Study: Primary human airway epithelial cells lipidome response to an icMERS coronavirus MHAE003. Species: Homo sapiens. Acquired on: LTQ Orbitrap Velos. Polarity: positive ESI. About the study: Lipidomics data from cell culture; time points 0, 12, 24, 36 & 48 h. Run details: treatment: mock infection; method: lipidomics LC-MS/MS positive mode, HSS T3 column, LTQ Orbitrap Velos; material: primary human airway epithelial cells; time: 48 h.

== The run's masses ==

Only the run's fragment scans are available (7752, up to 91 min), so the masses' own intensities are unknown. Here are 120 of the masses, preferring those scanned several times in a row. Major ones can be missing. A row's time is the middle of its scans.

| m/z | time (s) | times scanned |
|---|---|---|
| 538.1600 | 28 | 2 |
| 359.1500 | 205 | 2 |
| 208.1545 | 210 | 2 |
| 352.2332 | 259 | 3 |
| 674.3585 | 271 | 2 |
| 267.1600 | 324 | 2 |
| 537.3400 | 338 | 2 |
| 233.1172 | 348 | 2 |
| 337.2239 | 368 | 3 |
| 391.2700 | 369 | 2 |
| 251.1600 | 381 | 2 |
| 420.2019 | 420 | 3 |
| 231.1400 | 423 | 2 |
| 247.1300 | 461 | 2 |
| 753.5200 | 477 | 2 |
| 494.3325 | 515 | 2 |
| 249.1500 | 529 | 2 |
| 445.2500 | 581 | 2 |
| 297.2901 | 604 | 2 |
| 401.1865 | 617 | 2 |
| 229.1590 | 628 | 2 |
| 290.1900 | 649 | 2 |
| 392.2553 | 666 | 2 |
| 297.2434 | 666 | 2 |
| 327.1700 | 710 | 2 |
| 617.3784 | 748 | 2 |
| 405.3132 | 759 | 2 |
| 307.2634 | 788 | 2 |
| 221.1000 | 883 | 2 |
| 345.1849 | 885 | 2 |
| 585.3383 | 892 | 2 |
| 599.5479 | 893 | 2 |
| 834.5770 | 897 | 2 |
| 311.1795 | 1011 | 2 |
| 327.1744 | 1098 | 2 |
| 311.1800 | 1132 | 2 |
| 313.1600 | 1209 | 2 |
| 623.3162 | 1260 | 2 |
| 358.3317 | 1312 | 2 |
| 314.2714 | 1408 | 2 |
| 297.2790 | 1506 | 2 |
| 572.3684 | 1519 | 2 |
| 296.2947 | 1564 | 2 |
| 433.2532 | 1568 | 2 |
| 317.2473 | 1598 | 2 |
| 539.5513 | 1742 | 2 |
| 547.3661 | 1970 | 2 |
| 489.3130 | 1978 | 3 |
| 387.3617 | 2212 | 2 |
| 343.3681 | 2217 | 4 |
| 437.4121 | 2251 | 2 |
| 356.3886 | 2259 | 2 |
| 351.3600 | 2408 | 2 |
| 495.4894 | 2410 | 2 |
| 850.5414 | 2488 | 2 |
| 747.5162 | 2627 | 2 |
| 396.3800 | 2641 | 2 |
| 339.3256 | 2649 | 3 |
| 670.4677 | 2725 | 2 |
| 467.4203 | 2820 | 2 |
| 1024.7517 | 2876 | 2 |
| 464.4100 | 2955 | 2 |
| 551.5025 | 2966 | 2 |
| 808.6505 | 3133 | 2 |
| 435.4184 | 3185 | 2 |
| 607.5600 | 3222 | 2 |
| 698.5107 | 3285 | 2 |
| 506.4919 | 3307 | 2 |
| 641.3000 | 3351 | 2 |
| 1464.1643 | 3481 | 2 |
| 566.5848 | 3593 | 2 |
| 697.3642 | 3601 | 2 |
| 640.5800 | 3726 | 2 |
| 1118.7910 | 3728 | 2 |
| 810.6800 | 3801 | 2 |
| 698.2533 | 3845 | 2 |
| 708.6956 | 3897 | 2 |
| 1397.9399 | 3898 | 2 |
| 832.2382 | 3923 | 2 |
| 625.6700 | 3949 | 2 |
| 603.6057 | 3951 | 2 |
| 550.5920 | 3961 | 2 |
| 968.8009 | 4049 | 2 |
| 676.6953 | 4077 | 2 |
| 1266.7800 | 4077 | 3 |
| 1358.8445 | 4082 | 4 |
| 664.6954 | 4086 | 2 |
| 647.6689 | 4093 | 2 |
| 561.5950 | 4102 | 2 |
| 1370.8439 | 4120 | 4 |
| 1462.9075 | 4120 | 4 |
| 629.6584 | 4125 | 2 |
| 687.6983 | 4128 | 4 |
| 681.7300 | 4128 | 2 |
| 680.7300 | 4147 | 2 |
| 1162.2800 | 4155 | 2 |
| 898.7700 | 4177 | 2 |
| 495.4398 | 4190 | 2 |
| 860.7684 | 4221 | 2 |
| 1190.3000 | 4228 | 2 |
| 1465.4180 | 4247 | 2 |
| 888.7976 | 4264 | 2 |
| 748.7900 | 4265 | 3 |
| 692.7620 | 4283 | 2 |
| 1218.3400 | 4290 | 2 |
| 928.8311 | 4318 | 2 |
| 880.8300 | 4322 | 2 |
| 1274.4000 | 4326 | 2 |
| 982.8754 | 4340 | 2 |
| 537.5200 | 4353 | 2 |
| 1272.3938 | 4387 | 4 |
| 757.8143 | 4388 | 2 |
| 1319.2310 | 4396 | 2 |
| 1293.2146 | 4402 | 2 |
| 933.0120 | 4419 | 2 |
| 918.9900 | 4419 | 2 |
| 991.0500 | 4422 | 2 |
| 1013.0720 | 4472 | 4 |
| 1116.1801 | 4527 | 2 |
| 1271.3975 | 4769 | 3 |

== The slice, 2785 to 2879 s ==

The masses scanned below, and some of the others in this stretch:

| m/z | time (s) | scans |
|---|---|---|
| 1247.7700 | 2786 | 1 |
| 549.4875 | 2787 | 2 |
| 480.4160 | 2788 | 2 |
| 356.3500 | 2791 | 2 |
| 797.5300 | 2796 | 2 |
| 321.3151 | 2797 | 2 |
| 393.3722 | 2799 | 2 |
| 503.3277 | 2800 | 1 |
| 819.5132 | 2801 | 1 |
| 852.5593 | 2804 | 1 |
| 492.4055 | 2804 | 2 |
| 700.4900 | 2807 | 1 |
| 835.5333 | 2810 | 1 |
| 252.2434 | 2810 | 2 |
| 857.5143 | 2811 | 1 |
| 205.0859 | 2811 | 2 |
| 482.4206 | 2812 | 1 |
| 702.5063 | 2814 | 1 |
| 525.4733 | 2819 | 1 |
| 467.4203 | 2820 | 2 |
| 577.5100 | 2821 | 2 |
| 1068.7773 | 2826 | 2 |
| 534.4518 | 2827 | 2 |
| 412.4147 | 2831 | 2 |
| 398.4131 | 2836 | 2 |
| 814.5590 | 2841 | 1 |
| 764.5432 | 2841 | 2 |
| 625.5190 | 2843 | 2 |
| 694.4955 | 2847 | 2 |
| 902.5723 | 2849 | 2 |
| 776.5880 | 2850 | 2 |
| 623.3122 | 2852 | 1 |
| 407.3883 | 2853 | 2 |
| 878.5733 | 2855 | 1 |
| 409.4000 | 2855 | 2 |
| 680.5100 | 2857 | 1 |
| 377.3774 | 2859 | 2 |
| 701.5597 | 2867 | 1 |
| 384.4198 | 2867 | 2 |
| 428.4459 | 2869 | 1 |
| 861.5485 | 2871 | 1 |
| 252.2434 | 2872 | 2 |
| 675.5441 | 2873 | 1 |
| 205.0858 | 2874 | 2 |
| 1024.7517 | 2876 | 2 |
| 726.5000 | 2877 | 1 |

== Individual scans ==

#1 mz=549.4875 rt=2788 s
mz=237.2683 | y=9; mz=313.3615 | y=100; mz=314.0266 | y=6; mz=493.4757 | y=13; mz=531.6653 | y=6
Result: The ion is C35H65O4+. This scan alone may not settle the call. Some main peaks are unassigned, so the spectrum may be mixed.

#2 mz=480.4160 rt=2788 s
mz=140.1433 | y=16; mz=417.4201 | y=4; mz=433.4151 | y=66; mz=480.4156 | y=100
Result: Low-mass fragments fit 140.1433 C9H18N+. Tentative formulas, best first: C28H54N3O3+, score 0.30.

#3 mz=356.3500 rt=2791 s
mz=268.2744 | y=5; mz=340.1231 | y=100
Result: The ion is C22H46NO2+. This scan alone may not settle the call. Some main peaks are unassigned, so the spectrum may be mixed.

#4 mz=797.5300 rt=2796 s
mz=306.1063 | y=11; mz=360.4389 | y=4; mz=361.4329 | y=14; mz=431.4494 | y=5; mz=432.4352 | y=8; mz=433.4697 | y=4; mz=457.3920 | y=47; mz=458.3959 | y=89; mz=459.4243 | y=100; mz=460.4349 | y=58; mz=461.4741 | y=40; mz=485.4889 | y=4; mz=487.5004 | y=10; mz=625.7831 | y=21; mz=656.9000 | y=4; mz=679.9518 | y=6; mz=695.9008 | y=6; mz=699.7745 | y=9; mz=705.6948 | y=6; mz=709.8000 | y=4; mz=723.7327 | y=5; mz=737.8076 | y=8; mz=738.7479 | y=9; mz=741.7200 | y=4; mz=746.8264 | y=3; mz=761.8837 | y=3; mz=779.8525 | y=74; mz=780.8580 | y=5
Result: Ion formula probably C44H78O10P+. This ion alone may not settle the call.

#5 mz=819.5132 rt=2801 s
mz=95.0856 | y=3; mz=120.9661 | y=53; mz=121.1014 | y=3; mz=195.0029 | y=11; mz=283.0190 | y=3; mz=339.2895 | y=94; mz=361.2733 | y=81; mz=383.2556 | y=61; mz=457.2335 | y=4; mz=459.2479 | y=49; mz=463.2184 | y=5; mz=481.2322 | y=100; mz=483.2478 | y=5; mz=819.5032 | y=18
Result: Ion C44H77NaO10P+, likely [M+Na]+ of C44H77O10P; structure open.
Peaks: m/z 195.0029 C3H9NaO6P+; m/z 339.2895 C21H39O3+

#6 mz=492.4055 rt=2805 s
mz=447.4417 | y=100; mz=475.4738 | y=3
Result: Ion formula probably C30H54NO4+. This scan alone may not settle the call. Some main peaks are unassigned, so the spectrum may be mixed.

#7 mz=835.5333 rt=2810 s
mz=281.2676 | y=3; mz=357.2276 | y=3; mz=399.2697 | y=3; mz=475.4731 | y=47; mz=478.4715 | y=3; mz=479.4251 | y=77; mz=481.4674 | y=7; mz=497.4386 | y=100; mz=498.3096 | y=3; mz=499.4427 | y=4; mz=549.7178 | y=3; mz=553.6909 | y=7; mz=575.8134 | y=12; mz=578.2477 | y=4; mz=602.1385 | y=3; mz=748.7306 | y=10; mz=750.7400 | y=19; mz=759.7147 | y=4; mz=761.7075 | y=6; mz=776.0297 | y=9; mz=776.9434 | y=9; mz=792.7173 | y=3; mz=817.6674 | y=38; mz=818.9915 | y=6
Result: Ion formula probably C48H76NaO10+. This scan alone may not settle the call.
Peaks: m/z 497.4386 C34H57O2+

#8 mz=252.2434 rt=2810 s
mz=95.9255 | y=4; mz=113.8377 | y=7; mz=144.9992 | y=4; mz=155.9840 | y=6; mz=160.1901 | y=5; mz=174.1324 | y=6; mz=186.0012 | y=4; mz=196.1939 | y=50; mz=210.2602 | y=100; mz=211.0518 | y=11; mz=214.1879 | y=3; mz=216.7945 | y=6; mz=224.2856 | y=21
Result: The ion is C15H30N3+. This scan alone may not settle the call. Some main peaks are unassigned, so the spectrum may be mixed.

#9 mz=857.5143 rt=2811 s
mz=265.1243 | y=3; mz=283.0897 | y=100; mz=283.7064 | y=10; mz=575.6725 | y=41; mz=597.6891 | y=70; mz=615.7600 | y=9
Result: Ion formula probably C43H79NaO13P+. This scan alone may not settle the call. Some main peaks are unassigned, so the spectrum may be mixed.

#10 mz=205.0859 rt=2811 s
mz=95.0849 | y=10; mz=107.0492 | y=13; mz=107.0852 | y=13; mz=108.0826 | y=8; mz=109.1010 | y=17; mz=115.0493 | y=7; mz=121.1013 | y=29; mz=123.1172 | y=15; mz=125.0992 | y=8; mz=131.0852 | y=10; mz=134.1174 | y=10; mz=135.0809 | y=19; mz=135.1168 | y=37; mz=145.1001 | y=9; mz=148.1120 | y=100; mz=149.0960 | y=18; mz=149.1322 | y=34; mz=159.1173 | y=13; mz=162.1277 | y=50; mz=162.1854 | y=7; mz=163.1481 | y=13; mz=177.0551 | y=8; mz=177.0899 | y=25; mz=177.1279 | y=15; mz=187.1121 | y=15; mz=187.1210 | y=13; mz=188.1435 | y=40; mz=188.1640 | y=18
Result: Ion formula probably C12H13O3+. The call may need more than this one scan.

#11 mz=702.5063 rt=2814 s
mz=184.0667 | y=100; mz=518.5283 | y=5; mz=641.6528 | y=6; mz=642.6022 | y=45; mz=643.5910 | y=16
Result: Ion formula probably C38H73NO8P+. This scan alone may not settle the call. Some main peaks are unassigned, so the spectrum may be mixed.

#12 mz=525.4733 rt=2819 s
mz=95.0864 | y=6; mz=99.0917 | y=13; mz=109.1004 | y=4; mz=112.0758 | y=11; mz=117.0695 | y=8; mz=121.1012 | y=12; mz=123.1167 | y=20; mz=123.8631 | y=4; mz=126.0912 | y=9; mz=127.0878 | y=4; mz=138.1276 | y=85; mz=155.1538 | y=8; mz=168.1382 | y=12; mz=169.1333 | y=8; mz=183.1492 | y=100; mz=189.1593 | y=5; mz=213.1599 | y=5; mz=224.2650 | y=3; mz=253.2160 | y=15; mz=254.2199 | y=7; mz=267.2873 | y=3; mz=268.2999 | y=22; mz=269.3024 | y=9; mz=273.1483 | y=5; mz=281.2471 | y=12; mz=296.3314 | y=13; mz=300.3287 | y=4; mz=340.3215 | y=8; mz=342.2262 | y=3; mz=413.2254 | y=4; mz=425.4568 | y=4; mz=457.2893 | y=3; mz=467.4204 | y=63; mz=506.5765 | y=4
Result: Low-mass fragments fit 155.1538 C9H19N2+, 138.1276 C9H16N+, 123.1167 C9H15+, 121.1012 C9H13+, 117.0695 C9H9+, 99.0917 C5H11N2+, 95.0864 C7H11+. Tentative formulas, best first: C30H61N4O3+, score 0.19.

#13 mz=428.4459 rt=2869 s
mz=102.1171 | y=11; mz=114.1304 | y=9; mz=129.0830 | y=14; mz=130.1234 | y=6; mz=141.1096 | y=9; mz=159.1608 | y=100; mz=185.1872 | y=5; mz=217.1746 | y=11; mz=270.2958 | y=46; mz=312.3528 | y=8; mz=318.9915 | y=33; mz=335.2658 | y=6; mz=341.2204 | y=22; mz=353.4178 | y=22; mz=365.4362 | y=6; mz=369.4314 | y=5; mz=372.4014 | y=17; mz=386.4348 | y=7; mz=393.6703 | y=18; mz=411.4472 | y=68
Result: Ion formula probably C27H58NO2+.

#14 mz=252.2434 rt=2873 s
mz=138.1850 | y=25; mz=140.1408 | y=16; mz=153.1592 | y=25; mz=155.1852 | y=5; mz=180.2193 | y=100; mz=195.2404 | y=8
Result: The ion is C15H30N3+. This scan alone may not settle the call. Some main peaks are unassigned, so the spectrum may be mixed.

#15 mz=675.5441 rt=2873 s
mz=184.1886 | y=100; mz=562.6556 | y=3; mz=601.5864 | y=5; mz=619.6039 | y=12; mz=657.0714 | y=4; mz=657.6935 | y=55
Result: Ion formula probably C37H76N2O6P+. Some main peaks are unassigned, so the spectrum may be mixed.

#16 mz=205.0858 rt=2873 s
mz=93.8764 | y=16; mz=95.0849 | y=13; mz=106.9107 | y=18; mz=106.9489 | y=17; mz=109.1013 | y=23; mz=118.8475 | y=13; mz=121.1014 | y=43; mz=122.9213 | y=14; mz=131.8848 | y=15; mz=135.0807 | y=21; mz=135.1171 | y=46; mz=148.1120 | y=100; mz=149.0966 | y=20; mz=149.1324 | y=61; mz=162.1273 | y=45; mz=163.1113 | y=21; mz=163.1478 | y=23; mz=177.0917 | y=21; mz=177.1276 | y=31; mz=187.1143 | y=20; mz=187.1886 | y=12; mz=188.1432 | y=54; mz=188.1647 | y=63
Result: Ion formula probably C12H13O3+. The call may need more than this one scan.

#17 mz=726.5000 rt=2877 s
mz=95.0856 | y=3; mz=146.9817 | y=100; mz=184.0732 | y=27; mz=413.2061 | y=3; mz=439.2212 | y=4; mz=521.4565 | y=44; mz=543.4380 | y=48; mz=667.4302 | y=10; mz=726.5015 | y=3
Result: Ion C38H74NNaO8P+, likely [M+Na]+ of C38H74NO8P; structure open. Class: Glycerophospholipids.
Peaks: m/z 146.9817 C2H5NaO4P+; m/z 667.4302 C35H65NaO8P+; m/z 726.5015 C38H74NNaO8P+ precursor

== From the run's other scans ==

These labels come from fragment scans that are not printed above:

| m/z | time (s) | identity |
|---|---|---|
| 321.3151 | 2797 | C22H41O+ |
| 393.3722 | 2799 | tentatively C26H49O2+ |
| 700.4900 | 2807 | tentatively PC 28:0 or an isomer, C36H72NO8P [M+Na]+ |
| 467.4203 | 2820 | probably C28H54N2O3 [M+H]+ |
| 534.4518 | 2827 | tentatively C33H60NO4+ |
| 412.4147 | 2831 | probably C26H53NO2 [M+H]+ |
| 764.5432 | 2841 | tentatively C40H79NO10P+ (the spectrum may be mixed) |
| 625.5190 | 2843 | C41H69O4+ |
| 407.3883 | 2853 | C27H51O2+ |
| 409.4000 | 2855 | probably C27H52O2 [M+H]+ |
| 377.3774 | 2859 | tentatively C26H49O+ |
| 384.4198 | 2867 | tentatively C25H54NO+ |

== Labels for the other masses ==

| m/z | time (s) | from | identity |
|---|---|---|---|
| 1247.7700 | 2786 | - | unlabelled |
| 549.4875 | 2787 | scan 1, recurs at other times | probably C35H65O4+ (the spectrum may be mixed) (perhaps background, or a peak's tail) |
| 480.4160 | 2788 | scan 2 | unlabelled |
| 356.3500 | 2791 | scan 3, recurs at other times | probably C22H46NO2+ (the spectrum may be mixed) (perhaps background, or a peak's tail) |
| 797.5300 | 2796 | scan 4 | tentatively C44H78O10P+ |
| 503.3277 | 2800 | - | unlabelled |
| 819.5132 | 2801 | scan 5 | probably C44H77O10P [M+Na]+ |
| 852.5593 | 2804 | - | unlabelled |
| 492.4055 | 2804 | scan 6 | tentatively C30H54NO4+ (the spectrum may be mixed) |
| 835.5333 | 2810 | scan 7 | tentatively C48H76NaO10+ |
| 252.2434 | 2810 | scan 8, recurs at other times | probably C15H30N3+ (the spectrum may be mixed) (perhaps background, or a peak's tail) |
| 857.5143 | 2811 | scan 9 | tentatively C43H79NaO13P+ (the spectrum may be mixed) |
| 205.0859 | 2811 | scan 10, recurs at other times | tentatively C12H13O3+ (perhaps background, or a peak's tail) |
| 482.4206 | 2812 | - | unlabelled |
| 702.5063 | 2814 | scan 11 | tentatively C38H73NO8P+ (the spectrum may be mixed) |
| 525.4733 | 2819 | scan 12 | unlabelled |
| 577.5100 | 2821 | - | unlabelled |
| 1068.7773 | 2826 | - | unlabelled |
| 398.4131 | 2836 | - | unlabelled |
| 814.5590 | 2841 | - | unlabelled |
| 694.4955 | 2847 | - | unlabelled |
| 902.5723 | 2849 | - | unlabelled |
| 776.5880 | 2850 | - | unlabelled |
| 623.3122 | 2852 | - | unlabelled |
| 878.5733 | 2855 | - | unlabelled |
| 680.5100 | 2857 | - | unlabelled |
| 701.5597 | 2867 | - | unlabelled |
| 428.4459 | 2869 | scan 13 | tentatively C27H58NO2+ |
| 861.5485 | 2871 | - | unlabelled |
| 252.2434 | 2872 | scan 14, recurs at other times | probably C15H30N3+ (the spectrum may be mixed) (perhaps background, or a peak's tail) |
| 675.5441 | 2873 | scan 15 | tentatively C37H76N2O6P+ (the spectrum may be mixed) |
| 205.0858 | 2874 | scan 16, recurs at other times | tentatively C12H13O3+ (perhaps background, or a peak's tail) |
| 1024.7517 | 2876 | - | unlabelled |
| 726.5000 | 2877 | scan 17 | probably C38H74NO8P [M+Na]+ |